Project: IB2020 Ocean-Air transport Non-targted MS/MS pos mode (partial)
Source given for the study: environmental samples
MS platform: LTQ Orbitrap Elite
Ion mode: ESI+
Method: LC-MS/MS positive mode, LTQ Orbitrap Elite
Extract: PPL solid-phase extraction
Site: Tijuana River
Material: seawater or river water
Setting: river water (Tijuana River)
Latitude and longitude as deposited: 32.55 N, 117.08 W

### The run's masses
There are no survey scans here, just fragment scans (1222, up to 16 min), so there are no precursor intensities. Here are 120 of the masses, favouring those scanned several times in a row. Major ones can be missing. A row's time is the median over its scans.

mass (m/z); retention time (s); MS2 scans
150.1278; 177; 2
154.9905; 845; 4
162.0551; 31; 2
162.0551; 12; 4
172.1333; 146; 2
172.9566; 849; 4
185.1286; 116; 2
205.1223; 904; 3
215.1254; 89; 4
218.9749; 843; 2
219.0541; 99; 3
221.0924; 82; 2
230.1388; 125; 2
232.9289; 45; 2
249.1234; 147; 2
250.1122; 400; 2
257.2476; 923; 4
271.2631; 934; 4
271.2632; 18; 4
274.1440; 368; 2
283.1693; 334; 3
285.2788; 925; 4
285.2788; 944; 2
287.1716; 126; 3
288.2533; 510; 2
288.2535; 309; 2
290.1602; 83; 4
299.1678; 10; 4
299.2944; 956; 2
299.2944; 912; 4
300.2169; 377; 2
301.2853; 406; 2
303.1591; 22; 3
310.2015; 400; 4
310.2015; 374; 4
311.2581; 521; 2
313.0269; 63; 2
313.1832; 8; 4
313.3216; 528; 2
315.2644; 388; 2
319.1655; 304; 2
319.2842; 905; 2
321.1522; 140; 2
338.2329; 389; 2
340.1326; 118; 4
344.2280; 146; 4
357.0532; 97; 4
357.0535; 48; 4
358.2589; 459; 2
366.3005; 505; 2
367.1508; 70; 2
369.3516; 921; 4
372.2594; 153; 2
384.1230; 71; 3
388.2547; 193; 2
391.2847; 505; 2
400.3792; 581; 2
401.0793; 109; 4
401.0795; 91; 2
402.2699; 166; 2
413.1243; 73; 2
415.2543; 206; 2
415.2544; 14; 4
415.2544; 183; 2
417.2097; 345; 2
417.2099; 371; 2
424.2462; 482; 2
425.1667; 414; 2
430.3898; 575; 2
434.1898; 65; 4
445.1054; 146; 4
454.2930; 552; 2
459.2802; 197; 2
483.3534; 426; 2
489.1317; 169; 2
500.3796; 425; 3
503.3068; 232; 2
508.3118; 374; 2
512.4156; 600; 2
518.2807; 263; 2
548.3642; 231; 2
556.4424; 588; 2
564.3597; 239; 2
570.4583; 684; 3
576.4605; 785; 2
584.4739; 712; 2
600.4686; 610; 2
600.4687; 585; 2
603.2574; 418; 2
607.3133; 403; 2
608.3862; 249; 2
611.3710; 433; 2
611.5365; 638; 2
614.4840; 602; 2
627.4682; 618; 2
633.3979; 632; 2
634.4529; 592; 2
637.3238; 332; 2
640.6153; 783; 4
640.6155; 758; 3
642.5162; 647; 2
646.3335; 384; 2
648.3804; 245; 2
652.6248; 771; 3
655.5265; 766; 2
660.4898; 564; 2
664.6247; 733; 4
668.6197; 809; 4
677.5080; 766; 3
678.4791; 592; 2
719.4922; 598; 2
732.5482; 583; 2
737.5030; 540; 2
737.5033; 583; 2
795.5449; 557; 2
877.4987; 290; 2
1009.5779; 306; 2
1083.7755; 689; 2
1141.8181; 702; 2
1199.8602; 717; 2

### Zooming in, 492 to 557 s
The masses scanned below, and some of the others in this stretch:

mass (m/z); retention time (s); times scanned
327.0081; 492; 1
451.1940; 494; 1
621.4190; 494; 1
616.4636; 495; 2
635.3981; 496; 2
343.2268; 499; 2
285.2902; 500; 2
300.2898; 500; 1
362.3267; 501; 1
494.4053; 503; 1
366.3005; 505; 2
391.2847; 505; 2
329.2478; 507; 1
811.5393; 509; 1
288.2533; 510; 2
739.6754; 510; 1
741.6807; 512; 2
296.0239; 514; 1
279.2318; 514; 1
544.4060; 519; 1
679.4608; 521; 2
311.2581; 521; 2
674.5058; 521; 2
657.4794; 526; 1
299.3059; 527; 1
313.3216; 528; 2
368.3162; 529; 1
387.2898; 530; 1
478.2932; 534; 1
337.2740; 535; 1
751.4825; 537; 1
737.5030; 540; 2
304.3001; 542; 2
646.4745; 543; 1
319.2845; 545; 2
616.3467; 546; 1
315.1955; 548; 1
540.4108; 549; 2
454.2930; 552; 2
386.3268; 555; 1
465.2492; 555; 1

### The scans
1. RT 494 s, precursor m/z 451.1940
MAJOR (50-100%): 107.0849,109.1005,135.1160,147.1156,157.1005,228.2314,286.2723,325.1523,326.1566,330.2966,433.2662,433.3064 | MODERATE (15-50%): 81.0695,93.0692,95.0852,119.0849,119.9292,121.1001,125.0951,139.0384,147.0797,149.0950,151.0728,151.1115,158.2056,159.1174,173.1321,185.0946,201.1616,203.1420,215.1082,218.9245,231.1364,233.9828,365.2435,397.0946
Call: Best ion formula, uncertain: C21H32NaO9+.
Fragment ions:
231.1364 C15H19O2+
203.1420 C14H19O+
185.0946 C13H13O+
173.1321 C13H17+
157.1005 C12H13+
151.1115 C10H15O+
151.0728 C7H12NaO2+
149.0950 C10H13O+
147.1156 C11H15+
147.0797 C10H11O+
139.0384 C7H7O3+
135.1160 C10H15+
125.0951 C8H13O+
121.1001 C9H13+
119.0849 C9H11+
109.1005 C8H13+
107.0849 C8H11+
95.0852 C7H11+
93.0692 C7H9+
81.0695 C6H9+

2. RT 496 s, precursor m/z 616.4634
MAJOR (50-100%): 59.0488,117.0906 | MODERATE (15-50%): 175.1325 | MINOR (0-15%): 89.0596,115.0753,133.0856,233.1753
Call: Likely PPG (10), CC(O)COC(C)COC(C)COC(C)COC(C)COC(C)COC(C)COC(C)COC(C)COC(C)CO (C30H62O11, [M+NH4]+). Class: Organooxygen compounds.
Candidates for C30H62O11 [M+NH4]+, with the chance of each:
PPG (10), CC(O)COC(C)COC(C)COC(C)COC(C)COC(C)COC(C)COC(C)COC(C)COC(C)CO, p=80%
CC(O)COC(C)COC(C)COC(C)COC(C)COCC(C)OCC(C)OCC(C)OCC(C)OCC(C)O, p=6%
something else, p=14%
Fragment ions:
175.1325 C9H19O3+
133.0856 C6H13O3+
117.0906 C6H13O2+
115.0753 C6H11O2+
89.0596 C4H9O2+
59.0488 C3H7O+

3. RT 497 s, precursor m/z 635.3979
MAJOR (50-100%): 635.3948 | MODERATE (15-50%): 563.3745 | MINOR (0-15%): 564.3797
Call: Ion C30H60NaO12+, likely [M+Na]+ of C30H60O12; structure open. Another ion of the same compound would help confirm this.
Fragment ions:
635.3948 C30H60NaO12+ precursor
563.3745 C27H56NaO10+ (C3H4O2 lost)

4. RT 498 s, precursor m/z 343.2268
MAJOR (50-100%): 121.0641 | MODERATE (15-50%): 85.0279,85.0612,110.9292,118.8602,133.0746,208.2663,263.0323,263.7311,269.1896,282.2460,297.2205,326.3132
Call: The ion is C22H31O3+.
Fragment ions:
297.2205 C21H29O+ (CH2O2 lost)
269.1896 C19H25O+ (C3H6O2 lost)
121.0641 C8H9O+
85.0279 C4H5O2+

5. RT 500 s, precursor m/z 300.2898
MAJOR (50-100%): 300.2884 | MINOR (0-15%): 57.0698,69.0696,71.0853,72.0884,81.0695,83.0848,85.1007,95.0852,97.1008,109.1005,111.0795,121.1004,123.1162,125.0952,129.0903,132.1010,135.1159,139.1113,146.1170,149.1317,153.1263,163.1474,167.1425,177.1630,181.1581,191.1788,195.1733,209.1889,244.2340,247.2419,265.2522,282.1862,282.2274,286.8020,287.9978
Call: The ion is C18H38NO2+.
Fragment ions:
300.2884 C18H38NO2+ precursor
265.2522 C18H33O+ (H2O + NH3 lost)
247.2419 C18H31+ (2 H2O + NH3 lost)
163.1474 C12H19+
153.1263 C10H17O+
149.1317 C11H17+
146.1170 C7H16NO2+
139.1113 C9H15O+
135.1159 C10H15+
132.1010 C6H14NO2+
129.0903 C7H13O2+
125.0952 C8H13O+
123.1162 C9H15+
121.1004 C9H13+
111.0795 C7H11O+
109.1005 C8H13+
97.1008 C7H13+
95.0852 C7H11+
85.1007 C6H13+
83.0848 C6H11+
81.0695 C6H9+
71.0853 C5H11+
69.0696 C5H9+
57.0698 C4H9+

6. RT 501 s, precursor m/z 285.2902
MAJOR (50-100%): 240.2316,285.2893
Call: Ion C17H37N2O+, likely [M+H]+ of C17H36N2O; structure open. A better scan would help confirm this.
Candidates for C17H36N2O [M+H]+, with the chance of each:
N-[3-(Dimethylamino)propyl]dodecanamide, CCCCCCCCCCCC(=O)NCCCN(C)C, p=36%
N-[2-(dimethylamino)ethyl]tridecanamide, CCCCCCCCCCCCC(=O)NCCN(C)C, p=6%
N-[3-(ethylamino)propyl]dodecanamide, CCCCCCCCCCCC(=O)NCCCNCC, p=5%
something else, p=53%
Fragment ions:
285.2893 C17H37N2O+ precursor
240.2316 C15H30NO+ (C2H7N lost)

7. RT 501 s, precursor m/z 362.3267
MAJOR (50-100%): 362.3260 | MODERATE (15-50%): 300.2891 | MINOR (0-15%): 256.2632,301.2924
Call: The ion is C20H44NO4+.
Candidates for C20H43NO4 [M+H]+, with the chance of each:
CCCCCCCCCCCCN(CCOCCO)CCOCCO, p=46%
something else, p=54%
Fragment ions:
362.3260 C20H44NO4+ precursor
300.2891 C18H38NO2+ (C2H6O2 lost)
256.2632 C16H34NO+

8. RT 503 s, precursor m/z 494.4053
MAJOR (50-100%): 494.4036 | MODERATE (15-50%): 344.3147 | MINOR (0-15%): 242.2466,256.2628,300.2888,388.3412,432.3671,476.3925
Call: Ion C26H56NO7+, likely [M+H]+ of C26H55NO7; structure open.
Candidates for C26H55NO7 [M+H]+, with the chance of each:
CCCCCCCCCCCCN(CCOCCOCCO)CCOCCOCCOCCO (in silico), p=22%
something else, p=78%
Fragment ions:
494.4036 C26H56NO7+ precursor
476.3925 C26H54NO6+ (H2O lost)
432.3671 C24H50NO5+ (C2H6O2 lost)
388.3412 C22H46NO4+
344.3147 C20H42NO3+
300.2888 C18H38NO2+
256.2628 C16H34NO+
242.2466 C15H32NO+

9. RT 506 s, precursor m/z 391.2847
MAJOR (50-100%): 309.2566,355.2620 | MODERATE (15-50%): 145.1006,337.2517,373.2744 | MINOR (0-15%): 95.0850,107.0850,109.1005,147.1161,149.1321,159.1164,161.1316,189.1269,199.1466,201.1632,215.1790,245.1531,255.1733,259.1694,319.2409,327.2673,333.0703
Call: Level 2: 12-Ketolithocholic acid | C24H38O4 | [M+H]+ | CC(CCC(=O)O)C1CCC2C3CCC4CC(O)CCC4(C)C3CC(=O)C12C.
Fragment ions:
355.2620 C24H35O2+ (2 H2O lost)
337.2517 C24H33O+ (3 H2O lost)
327.2673 C23H35O+ (CH2O2 + H2O lost)
319.2409 C24H31+
309.2566 C23H33+
245.1531 C16H21O2+
215.1790 C16H23+
201.1632 C15H21+
199.1466 C15H19+
161.1316 C12H17+
159.1164 C12H15+
149.1321 C11H17+
147.1161 C11H15+
145.1006 C11H13+
109.1005 C8H13+
107.0850 C8H11+
95.0850 C7H11+

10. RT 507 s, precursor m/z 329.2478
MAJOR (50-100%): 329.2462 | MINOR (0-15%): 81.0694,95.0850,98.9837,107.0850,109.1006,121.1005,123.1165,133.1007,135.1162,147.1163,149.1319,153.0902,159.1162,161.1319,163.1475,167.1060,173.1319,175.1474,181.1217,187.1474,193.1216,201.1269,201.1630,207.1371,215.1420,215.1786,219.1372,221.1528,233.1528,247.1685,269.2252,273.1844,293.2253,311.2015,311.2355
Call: The ion is C22H33O2+. Class: Steroids and steroid derivatives.
Fragment ions:
329.2462 C22H33O2+ precursor
311.2355 C22H31O+ (H2O lost)
293.2253 C22H29+ (2 H2O lost)
273.1844 C18H25O2+ (C4H8 lost)
269.2252 C20H29+ (C2H4O2 lost)
247.1685 C16H23O2+ (C6H10 lost)
233.1528 C15H21O2+ (C7H12 lost)
221.1528 C14H21O2+
219.1372 C14H19O2+
215.1786 C16H23+
215.1420 C15H19O+
207.1371 C13H19O2+
201.1630 C15H21+
201.1269 C14H17O+
193.1216 C12H17O2+
187.1474 C14H19+
181.1217 C11H17O2+
175.1474 C13H19+
173.1319 C13H17+
167.1060 C10H15O2+
163.1475 C12H19+
161.1319 C12H17+
159.1162 C12H15+
153.0902 C9H13O2+
149.1319 C11H17+
147.1163 C11H15+
135.1162 C10H15+
133.1007 C10H13+
123.1165 C9H15+
121.1005 C9H13+
109.1006 C8H13+
107.0850 C8H11+
95.0850 C7H11+
81.0694 C6H9+

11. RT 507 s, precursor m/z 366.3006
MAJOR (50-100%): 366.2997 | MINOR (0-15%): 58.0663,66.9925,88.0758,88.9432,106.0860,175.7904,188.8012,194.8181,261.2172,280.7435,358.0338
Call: Tentatively the lipid FA 18:3 amide of diethanolamine (C22H39NO3, [M+H]+).

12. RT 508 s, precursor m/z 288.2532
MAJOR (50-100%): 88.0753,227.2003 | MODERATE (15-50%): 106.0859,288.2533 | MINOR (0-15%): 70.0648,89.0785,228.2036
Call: Tentatively Lauryl diethanolamide, CCCCCCCCCCCC(=O)N(CCO)CCO or a related isomer (C16H33NO3, [M+H]+). Class: Fatty Acyls.
Fragment ions:
288.2533 C16H34NO3+ precursor
227.2003 C14H27O2+ (C2H7NO lost)
106.0859 C4H12NO2+
88.0753 C4H10NO+
70.0648 C4H8N+

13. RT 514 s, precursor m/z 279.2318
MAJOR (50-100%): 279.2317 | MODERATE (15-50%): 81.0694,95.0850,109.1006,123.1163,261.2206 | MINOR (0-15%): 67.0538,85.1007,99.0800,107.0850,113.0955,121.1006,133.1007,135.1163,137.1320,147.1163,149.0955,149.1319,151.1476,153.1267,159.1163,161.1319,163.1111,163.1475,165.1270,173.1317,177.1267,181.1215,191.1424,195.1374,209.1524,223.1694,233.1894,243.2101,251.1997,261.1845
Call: The ion is C18H31O2+.
Fragment ions:
279.2317 C18H31O2+ precursor
261.2206 C18H29O+ (H2O lost)
251.1997 C16H27O2+ (C2H4 lost)
243.2101 C18H27+ (2 H2O lost)
233.1894 C16H25O+ (C2H6O lost)
209.1524 C13H21O2+ (C5H10 lost)
195.1374 C12H19O2+ (C6H12 lost)
191.1424 C13H19O+ (C5H12O lost)
181.1215 C11H17O2+ (C7H14 lost)
177.1267 C12H17O+
165.1270 C11H17O+
163.1475 C12H19+
163.1111 C11H15O+
161.1319 C12H17+
153.1267 C10H17O+
151.1476 C11H19+
149.1319 C11H17+
149.0955 C10H13O+
147.1163 C11H15+
137.1320 C10H17+
135.1163 C10H15+
133.1007 C10H13+
123.1163 C9H15+
121.1006 C9H13+
113.0955 C7H13O+
109.1006 C8H13+
107.0850 C8H11+
99.0800 C6H11O+
95.0850 C7H11+
85.1007 C6H13+
81.0694 C6H9+
67.0538 C5H7+

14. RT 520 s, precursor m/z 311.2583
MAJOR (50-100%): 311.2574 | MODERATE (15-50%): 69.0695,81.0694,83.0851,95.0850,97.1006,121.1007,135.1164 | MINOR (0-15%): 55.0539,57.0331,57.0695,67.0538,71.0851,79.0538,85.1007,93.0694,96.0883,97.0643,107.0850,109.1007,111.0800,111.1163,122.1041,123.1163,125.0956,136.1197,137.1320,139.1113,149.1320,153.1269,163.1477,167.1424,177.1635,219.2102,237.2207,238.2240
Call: Ion C19H35O3+, likely [M+H-H2O]+ of C19H36O4; structure open. Class: Glycerolipids.
Fragment ions:
311.2574 C19H35O3+ precursor
237.2207 C16H29O+ (C3H6O2 lost)
219.2102 C16H27+ (C3H8O3 lost)
177.1635 C13H21+
167.1424 C11H19O+
163.1477 C12H19+
153.1269 C10H17O+
149.1320 C11H17+
139.1113 C9H15O+
137.1320 C10H17+
135.1164 C10H15+
125.0956 C8H13O+
123.1163 C9H15+
121.1007 C9H13+
111.1163 C8H15+
111.0800 C7H11O+
109.1007 C8H13+
107.0850 C8H11+
97.1006 C7H13+
97.0643 C6H9O+
95.0850 C7H11+
93.0694 C7H9+
85.1007 C6H13+
83.0851 C6H11+
81.0694 C6H9+
79.0538 C6H7+
71.0851 C5H11+
69.0695 C5H9+
67.0538 C5H7+
57.0695 C4H9+
57.0331 C3H5O+
55.0539 C4H7+

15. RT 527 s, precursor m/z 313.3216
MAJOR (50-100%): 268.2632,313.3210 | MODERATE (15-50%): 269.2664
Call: [M+H]+ of C19H40N2O; probably N-[3-(dimethylamino)propyl]tetradecanamide, CCCCCCCCCCCCCC(=O)NCCCN(C)C or a near isomer. Class: Fatty Acyls.
Fragment ions:
313.3210 C19H41N2O+ precursor
268.2632 C17H34NO+ (C2H7N lost)

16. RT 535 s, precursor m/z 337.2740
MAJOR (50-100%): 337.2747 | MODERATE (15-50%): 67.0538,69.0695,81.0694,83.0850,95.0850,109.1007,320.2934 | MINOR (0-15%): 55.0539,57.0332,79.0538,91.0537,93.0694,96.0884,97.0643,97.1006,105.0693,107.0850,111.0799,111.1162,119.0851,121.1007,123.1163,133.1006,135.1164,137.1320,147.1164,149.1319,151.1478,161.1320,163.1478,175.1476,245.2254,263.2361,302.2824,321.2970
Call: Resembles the [M+H-H2O]+ spectrum of FA 18:1;O methyl ester (m/z 295.2632); the precursor differs by +C2H2O. Ion formula C21H37O3+. The formula is firmer than the structure.
Fragment ions:
337.2747 C21H37O3+ precursor
263.2361 C18H31O+ (C3H6O2 lost)
245.2254 C18H29+ (C3H8O3 lost)
175.1476 C13H19+
163.1478 C12H19+
161.1320 C12H17+
151.1478 C11H19+
149.1319 C11H17+
147.1164 C11H15+
137.1320 C10H17+
135.1164 C10H15+
133.1006 C10H13+
123.1163 C9H15+
121.1007 C9H13+
119.0851 C9H11+
111.1162 C8H15+
111.0799 C7H11O+
109.1007 C8H13+
107.0850 C8H11+
105.0693 C8H9+
97.1006 C7H13+
97.0643 C6H9O+
95.0850 C7H11+
93.0694 C7H9+
91.0537 C7H7+
83.0850 C6H11+
81.0694 C6H9+
79.0538 C6H7+
69.0695 C5H9+
67.0538 C5H7+
55.0539 C4H7+

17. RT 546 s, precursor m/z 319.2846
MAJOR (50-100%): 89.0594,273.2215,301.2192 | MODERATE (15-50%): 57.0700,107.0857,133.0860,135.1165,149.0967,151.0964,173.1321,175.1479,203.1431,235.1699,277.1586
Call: Tentatively Triethylene Glycol Monododecyl Ether, CCCCCCCCCCCCOCCOCCOCCO or a related isomer (C18H38O4, [M+H]+).
Candidates for C18H38O4 [M+H]+, with the chance of each:
Triethylene Glycol Monododecyl Ether, CCCCCCCCCCCCOCCOCCOCCO, p=26%
something else, p=74%
Fragment ions:
175.1479 C13H19+
151.0964 C6H15O4+
135.1165 C10H15+
107.0857 C8H11+
57.0700 C4H9+

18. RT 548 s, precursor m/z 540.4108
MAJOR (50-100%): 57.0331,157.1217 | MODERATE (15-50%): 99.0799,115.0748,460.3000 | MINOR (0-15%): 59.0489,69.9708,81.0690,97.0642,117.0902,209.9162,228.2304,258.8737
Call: Ion C27H58NO9+, likely [M+NH4]+ of C27H54O9; structure open.
Candidates for C27H54O9 [M+NH4]+, with the chance of each:
C=CCOCC(C)OCC(C)OCC(C)OCC(C)OCC(C)OCC(C)OCC(C)OCC(C)O (in silico), p=19%
C=CCOC(C)COC(C)COC(C)COC(C)COC(C)COC(C)COC(C)COC(C)CO (in silico), p=3%
something else, p=78%
Fragment ions:
228.2304 C14H30NO+
157.1217 C9H17O2+
117.0902 C6H13O2+
115.0748 C6H11O2+
99.0799 C6H11O+
97.0642 C6H9O+
81.0690 C6H9+
59.0489 C3H7O+
57.0331 C3H5O+

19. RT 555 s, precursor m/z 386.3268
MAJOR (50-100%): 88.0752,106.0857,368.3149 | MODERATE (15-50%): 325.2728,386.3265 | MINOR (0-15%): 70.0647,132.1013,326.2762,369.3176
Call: The ion is C22H44NO4+. Class: Fatty Acyls.
Fragment ions:
386.3265 C22H44NO4+ precursor
368.3149 C22H42NO3+ (H2O lost)
325.2728 C20H37O3+ (C2H7NO lost)
132.1013 C6H14NO2+
106.0857 C4H12NO2+
88.0752 C4H10NO+
70.0647 C4H8N+

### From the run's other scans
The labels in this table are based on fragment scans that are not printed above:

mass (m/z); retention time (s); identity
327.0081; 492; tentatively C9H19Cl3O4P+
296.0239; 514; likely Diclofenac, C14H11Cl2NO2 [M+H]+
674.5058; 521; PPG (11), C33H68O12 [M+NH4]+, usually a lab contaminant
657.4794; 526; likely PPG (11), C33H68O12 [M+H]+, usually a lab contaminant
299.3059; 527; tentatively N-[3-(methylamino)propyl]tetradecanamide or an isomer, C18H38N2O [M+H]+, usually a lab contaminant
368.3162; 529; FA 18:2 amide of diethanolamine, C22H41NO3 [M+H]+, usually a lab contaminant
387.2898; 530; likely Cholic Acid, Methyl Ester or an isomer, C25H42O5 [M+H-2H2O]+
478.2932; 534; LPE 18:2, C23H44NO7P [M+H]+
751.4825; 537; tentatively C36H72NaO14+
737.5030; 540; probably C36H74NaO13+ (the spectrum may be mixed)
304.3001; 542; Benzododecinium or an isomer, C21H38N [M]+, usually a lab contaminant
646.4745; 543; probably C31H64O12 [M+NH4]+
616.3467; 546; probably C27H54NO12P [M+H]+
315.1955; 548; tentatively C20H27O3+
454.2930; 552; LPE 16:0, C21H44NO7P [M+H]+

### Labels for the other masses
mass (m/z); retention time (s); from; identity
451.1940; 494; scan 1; tentatively C21H32NaO9+
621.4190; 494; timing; probably [M+Na]+ of the molecule that gives 616.4636 (likely PPG (10)), usually a lab contaminant
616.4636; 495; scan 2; likely PPG (10), C30H62O11 [M+NH4]+, usually a lab contaminant
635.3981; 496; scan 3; probably C30H60O12 [M+Na]+
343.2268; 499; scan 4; C22H31O3+
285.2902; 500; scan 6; probably C17H36N2O [M+H]+
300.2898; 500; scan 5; C18H38NO2+
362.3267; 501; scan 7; C20H44NO4+
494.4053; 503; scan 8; probably C26H55NO7 [M+H]+
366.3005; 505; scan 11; tentatively FA 18:3 amide of diethanolamine, C22H39NO3 [M+H]+
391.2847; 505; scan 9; putatively 12-Ketolithocholic acid, C24H38O4 [M+H]+
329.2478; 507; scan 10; C22H33O2+
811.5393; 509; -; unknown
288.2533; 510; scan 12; tentatively Lauryl diethanolamide or an isomer, C16H33NO3 [M+H]+, usually a lab contaminant
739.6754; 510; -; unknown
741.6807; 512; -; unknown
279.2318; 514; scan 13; C18H31O2+
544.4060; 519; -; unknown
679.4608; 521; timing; probably [M+Na]+ of the molecule that gives 674.5058 (PPG (11)), usually a lab contaminant
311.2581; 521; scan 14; probably C19H36O4 [M+H-H2O]+
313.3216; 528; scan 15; likely N-[3-(dimethylamino)propyl]tetradecanamide or an isomer, C19H40N2O [M+H]+, usually a lab contaminant
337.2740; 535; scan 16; C21H37O3+
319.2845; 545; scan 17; tentatively Triethylene Glycol Monododecyl Ether or an isomer, C18H38O4 [M+H]+, usually a lab contaminant
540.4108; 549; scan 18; probably C27H54O9 [M+NH4]+
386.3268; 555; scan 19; C22H44NO4+
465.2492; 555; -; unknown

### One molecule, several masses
- At 495 s, 2 masses probably come from one molecule, likely PPG (10) (C30H62O11), usually a lab contaminant: 616.4636 [M+NH4]+ and 621.4190 [M+Na]+.
- At 521 s, 2 masses probably come from one molecule, PPG (11) (C33H68O12), usually a lab contaminant: 674.5058 [M+NH4]+ and 679.4608 [M+Na]+.